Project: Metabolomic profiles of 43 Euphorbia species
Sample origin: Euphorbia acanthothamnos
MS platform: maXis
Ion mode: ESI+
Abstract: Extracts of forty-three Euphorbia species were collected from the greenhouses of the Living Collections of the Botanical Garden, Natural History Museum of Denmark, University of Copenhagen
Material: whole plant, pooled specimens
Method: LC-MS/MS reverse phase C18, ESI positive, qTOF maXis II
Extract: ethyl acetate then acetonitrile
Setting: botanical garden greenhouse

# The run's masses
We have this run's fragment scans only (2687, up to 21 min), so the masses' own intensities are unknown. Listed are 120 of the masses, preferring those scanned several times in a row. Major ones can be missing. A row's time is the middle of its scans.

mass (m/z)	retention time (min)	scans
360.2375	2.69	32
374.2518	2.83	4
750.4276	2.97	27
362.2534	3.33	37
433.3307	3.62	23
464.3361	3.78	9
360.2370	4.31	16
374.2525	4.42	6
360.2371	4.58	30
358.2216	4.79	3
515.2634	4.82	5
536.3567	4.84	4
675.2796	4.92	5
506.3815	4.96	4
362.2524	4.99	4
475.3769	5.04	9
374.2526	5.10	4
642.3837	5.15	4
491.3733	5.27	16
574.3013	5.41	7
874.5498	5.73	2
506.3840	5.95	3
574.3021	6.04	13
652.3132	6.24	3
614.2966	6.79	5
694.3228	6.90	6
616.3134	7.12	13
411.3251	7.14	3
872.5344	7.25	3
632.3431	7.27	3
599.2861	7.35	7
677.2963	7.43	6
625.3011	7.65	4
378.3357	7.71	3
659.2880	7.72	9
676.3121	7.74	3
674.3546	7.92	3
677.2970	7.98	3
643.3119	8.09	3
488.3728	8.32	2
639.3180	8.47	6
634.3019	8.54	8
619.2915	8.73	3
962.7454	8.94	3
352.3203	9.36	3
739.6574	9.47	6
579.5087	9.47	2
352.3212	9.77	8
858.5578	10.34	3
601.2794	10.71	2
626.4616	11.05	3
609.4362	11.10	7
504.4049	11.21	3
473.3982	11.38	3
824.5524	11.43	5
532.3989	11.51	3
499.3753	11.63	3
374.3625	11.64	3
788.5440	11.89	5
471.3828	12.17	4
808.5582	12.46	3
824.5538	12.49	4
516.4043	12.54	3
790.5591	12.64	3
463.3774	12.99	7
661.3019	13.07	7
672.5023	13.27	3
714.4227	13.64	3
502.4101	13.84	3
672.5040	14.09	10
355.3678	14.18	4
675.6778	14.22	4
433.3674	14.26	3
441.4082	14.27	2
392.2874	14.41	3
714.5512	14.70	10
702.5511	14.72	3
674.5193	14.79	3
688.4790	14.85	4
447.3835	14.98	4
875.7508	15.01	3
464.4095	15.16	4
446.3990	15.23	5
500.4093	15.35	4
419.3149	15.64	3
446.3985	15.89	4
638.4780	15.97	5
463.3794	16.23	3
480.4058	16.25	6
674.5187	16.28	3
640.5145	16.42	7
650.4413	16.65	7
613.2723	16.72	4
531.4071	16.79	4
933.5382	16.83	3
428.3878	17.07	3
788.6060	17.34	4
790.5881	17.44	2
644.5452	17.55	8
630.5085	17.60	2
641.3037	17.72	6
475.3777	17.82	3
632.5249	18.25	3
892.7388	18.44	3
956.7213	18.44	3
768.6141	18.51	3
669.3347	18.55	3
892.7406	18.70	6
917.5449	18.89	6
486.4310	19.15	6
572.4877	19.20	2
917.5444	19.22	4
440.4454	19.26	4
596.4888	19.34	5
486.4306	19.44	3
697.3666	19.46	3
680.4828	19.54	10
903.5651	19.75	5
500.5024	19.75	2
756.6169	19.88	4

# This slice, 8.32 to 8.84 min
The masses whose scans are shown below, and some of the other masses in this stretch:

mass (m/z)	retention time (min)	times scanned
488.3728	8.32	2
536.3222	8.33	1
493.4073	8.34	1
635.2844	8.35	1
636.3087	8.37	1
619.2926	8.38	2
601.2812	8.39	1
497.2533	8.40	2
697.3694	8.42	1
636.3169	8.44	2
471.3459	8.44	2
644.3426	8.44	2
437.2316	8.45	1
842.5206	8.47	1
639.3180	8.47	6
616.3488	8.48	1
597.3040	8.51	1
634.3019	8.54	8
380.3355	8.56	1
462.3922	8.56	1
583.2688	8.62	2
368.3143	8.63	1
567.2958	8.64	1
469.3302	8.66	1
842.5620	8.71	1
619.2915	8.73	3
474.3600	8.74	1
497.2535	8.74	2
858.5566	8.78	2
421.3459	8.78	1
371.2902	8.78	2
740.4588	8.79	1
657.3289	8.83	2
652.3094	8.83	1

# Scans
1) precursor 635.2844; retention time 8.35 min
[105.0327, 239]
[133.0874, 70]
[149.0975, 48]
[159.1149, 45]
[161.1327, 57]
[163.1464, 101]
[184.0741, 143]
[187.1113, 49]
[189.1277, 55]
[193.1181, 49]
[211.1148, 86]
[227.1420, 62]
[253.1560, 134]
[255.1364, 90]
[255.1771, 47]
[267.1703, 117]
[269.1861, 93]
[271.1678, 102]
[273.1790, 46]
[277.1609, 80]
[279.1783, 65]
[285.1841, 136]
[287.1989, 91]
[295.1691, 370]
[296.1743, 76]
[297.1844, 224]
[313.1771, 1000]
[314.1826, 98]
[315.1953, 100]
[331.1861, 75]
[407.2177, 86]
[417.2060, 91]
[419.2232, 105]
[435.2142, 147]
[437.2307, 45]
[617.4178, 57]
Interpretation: Ion formula probably C36H43O10+.
Assigned peaks: 437.2307 = C27H33O5+; 435.2142 = C27H31O5+; 419.2232 = C20H35O9+; 407.2177 = C26H31O4+; 313.1771 = C20H25O3+; 297.1844 = C20H25O2+; 287.1989 = C19H27O2+; 285.1841 = C19H25O2+; 279.1783 = C13H27O6+; 271.1678 = C18H23O2+; 255.1364 = C17H19O2+; 253.1560 = C18H21O+; 227.1420 = C16H19O+; 187.1113 = C13H15O+; 163.1464 = C12H19+; 159.1149 = C12H15+; 105.0327 = C7H5O+

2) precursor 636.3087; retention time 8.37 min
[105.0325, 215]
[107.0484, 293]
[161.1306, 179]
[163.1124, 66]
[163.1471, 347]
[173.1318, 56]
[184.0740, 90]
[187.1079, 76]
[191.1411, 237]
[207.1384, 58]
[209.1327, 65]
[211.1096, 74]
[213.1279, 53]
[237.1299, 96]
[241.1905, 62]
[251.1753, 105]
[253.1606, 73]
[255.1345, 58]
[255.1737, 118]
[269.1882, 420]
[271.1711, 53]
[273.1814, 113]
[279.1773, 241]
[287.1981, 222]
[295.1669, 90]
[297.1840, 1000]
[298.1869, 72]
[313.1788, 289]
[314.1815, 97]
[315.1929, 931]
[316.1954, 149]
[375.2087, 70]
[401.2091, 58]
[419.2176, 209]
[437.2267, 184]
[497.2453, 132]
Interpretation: By mass alone: 173.1318 C13H17+, 163.1471 C12H19+, 107.0484 C7H7O+. No confident formula. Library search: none.

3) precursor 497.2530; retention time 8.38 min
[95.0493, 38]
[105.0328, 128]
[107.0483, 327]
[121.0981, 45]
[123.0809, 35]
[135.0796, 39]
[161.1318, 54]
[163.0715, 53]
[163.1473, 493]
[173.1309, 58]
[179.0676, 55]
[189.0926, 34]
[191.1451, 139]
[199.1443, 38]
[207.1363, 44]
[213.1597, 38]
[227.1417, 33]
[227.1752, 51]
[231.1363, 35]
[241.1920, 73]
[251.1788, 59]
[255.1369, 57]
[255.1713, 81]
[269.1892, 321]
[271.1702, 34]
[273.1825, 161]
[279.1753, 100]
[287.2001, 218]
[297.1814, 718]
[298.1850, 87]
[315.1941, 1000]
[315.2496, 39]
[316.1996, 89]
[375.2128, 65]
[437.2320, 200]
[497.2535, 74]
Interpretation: Composition C29H37O7+; not identified further.
Assigned peaks: 497.2535 = C29H37O7+ (precursor); 375.2128 = C22H31O5+; 315.1941 = C20H27O3+; 273.1825 = C18H25O2+; 269.1892 = C19H25O+; 255.1369 = C17H19O2+; 251.1788 = C19H23+; 207.1363 = C13H19O2+; 173.1309 = C13H17+; 163.1473 = C12H19+; 107.0483 = C7H7O+; 105.0328 = C7H5O+

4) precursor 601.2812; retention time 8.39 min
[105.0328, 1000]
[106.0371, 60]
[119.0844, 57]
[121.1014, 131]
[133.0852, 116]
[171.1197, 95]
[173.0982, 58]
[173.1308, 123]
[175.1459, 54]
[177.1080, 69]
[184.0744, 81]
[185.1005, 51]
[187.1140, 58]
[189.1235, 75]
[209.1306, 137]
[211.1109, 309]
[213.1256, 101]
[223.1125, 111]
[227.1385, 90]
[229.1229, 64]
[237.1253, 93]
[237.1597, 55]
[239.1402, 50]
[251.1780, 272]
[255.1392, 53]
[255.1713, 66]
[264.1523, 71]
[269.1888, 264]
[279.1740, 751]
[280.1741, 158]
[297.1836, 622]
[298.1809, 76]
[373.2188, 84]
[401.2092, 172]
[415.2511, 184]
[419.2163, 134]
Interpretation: By mass alone: 173.1308 C13H17+, 133.0852 C6H13O3+, 119.0844 C9H11+. No confident formula. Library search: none.

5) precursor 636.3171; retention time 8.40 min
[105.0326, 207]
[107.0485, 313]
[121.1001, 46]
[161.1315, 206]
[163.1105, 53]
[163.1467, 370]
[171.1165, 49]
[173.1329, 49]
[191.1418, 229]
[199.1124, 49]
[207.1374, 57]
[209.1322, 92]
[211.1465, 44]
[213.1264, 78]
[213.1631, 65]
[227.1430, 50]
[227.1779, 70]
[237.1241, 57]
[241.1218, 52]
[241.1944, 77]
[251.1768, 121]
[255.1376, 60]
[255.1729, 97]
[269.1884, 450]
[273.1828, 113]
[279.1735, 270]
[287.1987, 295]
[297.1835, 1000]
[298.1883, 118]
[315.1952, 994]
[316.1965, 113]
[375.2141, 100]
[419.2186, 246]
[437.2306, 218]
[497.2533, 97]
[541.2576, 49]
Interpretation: Composition C36H46NO9+; not identified further.
Assigned peaks: 437.2306 = C27H33O5+; 419.2186 = C27H31O4+; 375.2141 = C22H31O5+; 315.1952 = C23H25N+•; 297.1835 = C20H25O2+; 287.1987 = C19H27O2+; 279.1735 = C20H23O+; 273.1828 = C18H25O2+; 269.1884 = C19H25O+; 255.1729 = C18H23O+; 251.1768 = C19H23+; 241.1944 = C18H25+; 241.1218 = C16H17O2+; 227.1779 = C17H23+; 213.1631 = C16H21+; 213.1264 = C15H17O+; 211.1465 = C16H19+; 207.1374 = C13H19O2+; 191.1418 = C13H19O+; 171.1165 = C13H15+; 163.1467 = C12H19+; 163.1105 = C11H15O+; 107.0485 = C7H7O+; 105.0326 = C7H5O+

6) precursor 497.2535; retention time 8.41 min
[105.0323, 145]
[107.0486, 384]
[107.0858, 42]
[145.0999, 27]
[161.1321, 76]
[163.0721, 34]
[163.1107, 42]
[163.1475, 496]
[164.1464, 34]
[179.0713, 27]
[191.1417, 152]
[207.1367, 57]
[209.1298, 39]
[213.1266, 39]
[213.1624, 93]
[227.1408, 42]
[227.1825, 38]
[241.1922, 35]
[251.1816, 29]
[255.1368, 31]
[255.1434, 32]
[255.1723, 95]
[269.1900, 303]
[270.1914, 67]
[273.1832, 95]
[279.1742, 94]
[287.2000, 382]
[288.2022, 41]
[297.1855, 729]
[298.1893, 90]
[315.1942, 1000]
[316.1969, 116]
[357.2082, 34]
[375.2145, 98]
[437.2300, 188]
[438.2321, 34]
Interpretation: Composition C29H37O7+; not identified further.
Assigned peaks: 437.2300 = C27H33O5+ (loss of C2H4O2); 375.2145 = C22H31O5+; 315.1942 = C20H27O3+; 287.2000 = C19H27O2+; 273.1832 = C18H25O2+; 255.1723 = C18H23O+; 227.1408 = C16H19O+; 213.1624 = C16H21+; 207.1367 = C13H19O2+; 191.1417 = C13H19O+; 163.1475 = C12H19+; 163.1107 = C11H15O+; 107.0486 = C7H7O+; 105.0323 = C7H5O+

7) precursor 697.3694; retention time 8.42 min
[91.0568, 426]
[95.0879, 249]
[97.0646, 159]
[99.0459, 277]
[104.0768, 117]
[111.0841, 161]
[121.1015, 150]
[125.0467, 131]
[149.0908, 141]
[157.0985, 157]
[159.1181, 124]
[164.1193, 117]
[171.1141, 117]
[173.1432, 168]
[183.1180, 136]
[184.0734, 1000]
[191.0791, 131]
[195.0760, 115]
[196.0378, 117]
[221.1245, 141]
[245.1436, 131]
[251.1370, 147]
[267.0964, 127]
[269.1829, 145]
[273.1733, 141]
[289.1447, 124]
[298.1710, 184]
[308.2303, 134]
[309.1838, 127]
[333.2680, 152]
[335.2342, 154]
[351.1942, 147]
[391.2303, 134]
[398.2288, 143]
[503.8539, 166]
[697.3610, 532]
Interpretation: By mass alone: 149.0908 C5H13N2O3+, 97.0646 C6H9O+. No confident formula. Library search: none.

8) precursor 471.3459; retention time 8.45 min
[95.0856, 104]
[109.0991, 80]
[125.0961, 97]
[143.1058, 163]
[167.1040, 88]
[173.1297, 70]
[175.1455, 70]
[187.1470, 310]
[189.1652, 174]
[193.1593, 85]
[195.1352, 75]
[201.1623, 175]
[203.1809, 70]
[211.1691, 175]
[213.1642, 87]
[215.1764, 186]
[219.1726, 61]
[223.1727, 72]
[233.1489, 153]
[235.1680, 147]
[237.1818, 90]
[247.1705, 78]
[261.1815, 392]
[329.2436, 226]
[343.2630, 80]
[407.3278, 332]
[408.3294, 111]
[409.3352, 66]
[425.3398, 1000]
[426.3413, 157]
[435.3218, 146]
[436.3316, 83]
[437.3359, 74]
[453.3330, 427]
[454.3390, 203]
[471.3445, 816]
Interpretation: Composition C30H47O4+; not identified further.
Assigned peaks: 471.3445 = C30H47O4+ (precursor); 453.3330 = C30H45O3+ (loss of H2O); 435.3218 = C30H43O2+ (loss of 2 H2O); 425.3398 = C29H45O2+ (loss of CH2O2); 407.3278 = C29H43O+ (loss of CH2O2 + H2O); 235.1680 = C15H23O2+; 219.1726 = C15H23O+; 201.1623 = C15H21+; 187.1470 = C14H19+; 143.1058 = C8H15O2+; 125.0961 = C8H13O+; 95.0856 = C7H11+
Chance of each structure: euscaphic acid, CC1CCC2(C(=O)O)CCC3(C)C(=CCC4C5(C)CC(O)C(O)C(C)(C)C5CCC43C)C2C1(C)O as [M+H-H2O]+ 0.24; Gypsogenin, CC1(C)CCC2(C(=O)O)CCC3(C)C(=CCC4C5(C)CCC(O)C(C)(C=O)C5CCC43C)C2C1 as [M+H]+ 0.04; none of these 0.72

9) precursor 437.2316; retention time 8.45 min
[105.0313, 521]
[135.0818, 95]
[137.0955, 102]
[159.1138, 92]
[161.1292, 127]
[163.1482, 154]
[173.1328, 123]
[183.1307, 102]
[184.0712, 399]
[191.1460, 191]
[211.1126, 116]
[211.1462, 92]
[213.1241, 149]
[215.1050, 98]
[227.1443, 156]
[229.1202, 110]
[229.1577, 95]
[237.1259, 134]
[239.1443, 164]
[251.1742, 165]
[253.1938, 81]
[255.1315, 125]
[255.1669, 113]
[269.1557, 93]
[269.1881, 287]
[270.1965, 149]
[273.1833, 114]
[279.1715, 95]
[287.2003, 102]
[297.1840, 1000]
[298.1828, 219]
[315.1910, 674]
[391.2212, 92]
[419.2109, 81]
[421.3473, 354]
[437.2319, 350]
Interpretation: By mass alone: 137.0955 C9H13O+. No confident formula. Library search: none.

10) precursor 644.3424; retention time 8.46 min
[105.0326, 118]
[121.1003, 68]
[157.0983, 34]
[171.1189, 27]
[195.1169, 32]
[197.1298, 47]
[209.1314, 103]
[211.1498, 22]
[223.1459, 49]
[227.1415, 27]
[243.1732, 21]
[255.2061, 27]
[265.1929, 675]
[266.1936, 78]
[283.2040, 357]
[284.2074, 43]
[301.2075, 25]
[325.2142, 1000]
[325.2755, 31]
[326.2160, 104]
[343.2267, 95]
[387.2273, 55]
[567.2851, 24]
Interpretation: Likely formula C35H46O10 ([M+NH4]+, ion C35H50NO10+).
Assigned peaks: 325.2142 = C22H29O2+; 283.2040 = C20H27O+; 265.1929 = C20H25+; 223.1459 = C17H19+; 209.1314 = C16H17+; 105.0326 = C7H5O+

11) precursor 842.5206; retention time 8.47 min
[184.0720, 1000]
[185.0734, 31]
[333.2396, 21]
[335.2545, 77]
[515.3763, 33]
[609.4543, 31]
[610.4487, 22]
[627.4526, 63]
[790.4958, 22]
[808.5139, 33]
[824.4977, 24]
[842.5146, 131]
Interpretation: Ion formula probably C44H77NO12P+.
Assigned peaks: 842.5146 = C44H77NO12P+ (precursor); 335.2545 = C21H35O3+; 184.0720 = C5H15NO4P+
Chance of each structure for C44H76NO12P [M+H]+: CCCCCC(O)C=CC1C(O)CC(O)C1CC=CCC(=O)OCC(COP(=O)([O-])OCC[N+](C)(C)C)OC(=O)CCCCCCCCc1oc(CCC)c(C)c1C 0.13; CCCCCC(O)C=CC1C(O)CC(O)C1CC=CCC(=O)OC(COC(=O)CCCCCCCCc1oc(CCC)c(C)c1C)COP(=O)([O-])OCC[N+](C)(C)C 0.11; none of these 0.76

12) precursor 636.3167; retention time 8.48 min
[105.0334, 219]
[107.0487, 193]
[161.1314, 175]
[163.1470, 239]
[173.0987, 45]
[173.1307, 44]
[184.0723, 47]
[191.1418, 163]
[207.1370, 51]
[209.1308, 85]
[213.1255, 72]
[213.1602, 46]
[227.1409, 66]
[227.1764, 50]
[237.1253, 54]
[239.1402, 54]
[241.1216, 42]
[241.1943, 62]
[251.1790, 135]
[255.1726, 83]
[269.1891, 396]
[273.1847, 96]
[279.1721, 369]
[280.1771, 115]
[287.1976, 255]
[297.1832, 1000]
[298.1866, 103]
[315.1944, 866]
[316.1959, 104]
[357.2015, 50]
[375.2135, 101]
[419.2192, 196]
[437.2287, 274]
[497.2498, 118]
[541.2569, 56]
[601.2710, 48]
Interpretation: Likely formula C36H42O9 ([M+NH4]+, ion C36H46NO9+).
Assigned peaks: 541.2569 = C34H37O6+; 497.2498 = C29H37O7+; 437.2287 = C27H33O5+; 419.2192 = C27H31O4+; 375.2135 = C22H31O5+; 315.1944 = C20H27O3+; 297.1832 = C20H25O2+; 287.1976 = C19H27O2+; 279.1721 = C20H23O+; 269.1891 = C19H25O+; 255.1726 = C18H23O+; 241.1943 = C18H25+; 241.1216 = C16H17O2+; 237.1253 = C17H17O+; 227.1409 = C16H19O+; 213.1255 = C15H17O+; 209.1308 = C16H17+; 207.1370 = C13H19O2+; 191.1418 = C13H19O+; 173.1307 = C13H17+; 163.1470 = C12H19+; 107.0487 = C7H7O+; 105.0334 = C7H5O+

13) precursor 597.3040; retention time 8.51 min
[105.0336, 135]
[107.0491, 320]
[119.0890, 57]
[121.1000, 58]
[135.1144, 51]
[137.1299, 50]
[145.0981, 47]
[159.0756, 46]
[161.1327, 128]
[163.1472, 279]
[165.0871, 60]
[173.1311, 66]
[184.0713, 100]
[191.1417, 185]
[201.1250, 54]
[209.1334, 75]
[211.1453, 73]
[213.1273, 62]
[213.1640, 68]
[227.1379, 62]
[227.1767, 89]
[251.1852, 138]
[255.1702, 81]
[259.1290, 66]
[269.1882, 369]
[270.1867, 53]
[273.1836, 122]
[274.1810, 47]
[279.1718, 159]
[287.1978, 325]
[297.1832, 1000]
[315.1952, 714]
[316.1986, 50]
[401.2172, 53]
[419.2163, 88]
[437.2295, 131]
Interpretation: Ion formula probably C34H45O9+. Class: Prenol lipids.
Assigned peaks: 437.2295 = C27H33O5+; 297.1832 = C20H25O2+; 287.1978 = C19H27O2+; 279.1718 = C20H23O+; 273.1836 = C18H25O2+; 269.1882 = C19H25O+; 191.1417 = C13H19O+; 173.1311 = C13H17+; 163.1472 = C12H19+; 107.0491 = C7H7O+; 105.0336 = C7H5O+

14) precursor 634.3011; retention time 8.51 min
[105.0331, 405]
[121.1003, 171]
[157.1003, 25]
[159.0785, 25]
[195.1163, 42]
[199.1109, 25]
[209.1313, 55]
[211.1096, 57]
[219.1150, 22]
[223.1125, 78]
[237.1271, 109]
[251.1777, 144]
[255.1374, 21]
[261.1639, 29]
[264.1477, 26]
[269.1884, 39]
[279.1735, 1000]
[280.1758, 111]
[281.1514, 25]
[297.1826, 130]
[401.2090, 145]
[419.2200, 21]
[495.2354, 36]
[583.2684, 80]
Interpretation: Ion formula probably C37H40N5O5+.
Assigned peaks: 401.2090 = C27H29O3+; 297.1826 = C20H25O2+; 279.1735 = C20H23O+; 251.1777 = C19H23+; 211.1096 = C15H15O+; 209.1313 = C16H17+; 195.1163 = C15H15+; 105.0331 = C7H5O+

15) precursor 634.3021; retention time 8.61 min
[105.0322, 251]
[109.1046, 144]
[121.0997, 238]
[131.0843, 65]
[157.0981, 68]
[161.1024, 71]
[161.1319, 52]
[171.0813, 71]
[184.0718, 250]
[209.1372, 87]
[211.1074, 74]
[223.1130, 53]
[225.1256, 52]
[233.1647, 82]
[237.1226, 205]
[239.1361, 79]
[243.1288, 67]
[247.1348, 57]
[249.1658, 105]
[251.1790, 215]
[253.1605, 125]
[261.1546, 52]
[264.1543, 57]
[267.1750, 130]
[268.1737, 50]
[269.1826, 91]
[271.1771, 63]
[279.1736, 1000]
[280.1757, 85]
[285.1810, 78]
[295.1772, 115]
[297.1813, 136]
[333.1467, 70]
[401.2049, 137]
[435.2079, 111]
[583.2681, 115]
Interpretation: By mass alone: 131.0843 C10H11+. No confident formula. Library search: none.

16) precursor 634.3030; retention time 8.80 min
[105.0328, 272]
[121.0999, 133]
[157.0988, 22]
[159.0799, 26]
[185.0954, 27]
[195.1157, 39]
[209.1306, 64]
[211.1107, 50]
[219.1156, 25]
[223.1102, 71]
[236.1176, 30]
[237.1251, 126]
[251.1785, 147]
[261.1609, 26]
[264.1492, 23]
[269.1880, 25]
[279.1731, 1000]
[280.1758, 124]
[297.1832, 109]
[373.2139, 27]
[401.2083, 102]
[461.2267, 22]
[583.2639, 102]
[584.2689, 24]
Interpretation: Ion formula probably C37H40N5O5+.
Assigned peaks: 401.2083 = C27H29O3+; 297.1832 = C20H25O2+; 279.1731 = C20H23O+; 251.1785 = C19H23+; 237.1251 = C17H17O+; 223.1102 = C16H15O+; 211.1107 = C15H15O+; 209.1306 = C16H17+; 105.0328 = C7H5O+

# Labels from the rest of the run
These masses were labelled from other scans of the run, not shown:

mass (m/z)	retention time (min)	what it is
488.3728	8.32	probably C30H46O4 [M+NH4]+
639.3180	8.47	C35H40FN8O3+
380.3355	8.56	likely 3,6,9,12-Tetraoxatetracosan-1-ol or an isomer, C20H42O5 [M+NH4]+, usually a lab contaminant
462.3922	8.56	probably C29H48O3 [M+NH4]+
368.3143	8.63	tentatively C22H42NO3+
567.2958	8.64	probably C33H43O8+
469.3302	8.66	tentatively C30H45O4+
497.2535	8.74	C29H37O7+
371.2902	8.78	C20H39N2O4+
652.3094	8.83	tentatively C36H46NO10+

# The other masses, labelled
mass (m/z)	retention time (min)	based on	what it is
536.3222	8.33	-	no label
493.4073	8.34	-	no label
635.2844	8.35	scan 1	tentatively C36H43O10+
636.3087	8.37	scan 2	no label
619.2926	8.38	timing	probably [M+H]+ of the molecule that gives 636.3169 (C36H42O9)
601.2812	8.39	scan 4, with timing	probably [M+H-H2O]+ of the molecule that gives 636.3169 (C36H42O9)
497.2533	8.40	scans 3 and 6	C29H37O7+
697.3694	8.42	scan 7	no label
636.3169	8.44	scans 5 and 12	probably C36H42O9 [M+NH4]+
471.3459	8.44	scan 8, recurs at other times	C30H47O4+ (perhaps background, or a peak's tail)
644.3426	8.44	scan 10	probably C35H46O10 [M+NH4]+
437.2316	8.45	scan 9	no label
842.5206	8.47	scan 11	tentatively C44H77NO12P+
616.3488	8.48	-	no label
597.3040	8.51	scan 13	tentatively C34H45O9+
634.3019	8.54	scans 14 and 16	tentatively C37H40N5O5+
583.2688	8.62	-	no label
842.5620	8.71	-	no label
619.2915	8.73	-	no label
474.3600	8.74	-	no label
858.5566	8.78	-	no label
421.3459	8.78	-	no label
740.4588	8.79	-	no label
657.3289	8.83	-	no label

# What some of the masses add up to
- At 8.44 min, 3 masses probably come from one molecule, C36H42O9: 636.3169 [M+NH4]+, 619.2926 [M+H]+ and 601.2812 [M+H-H2O]+.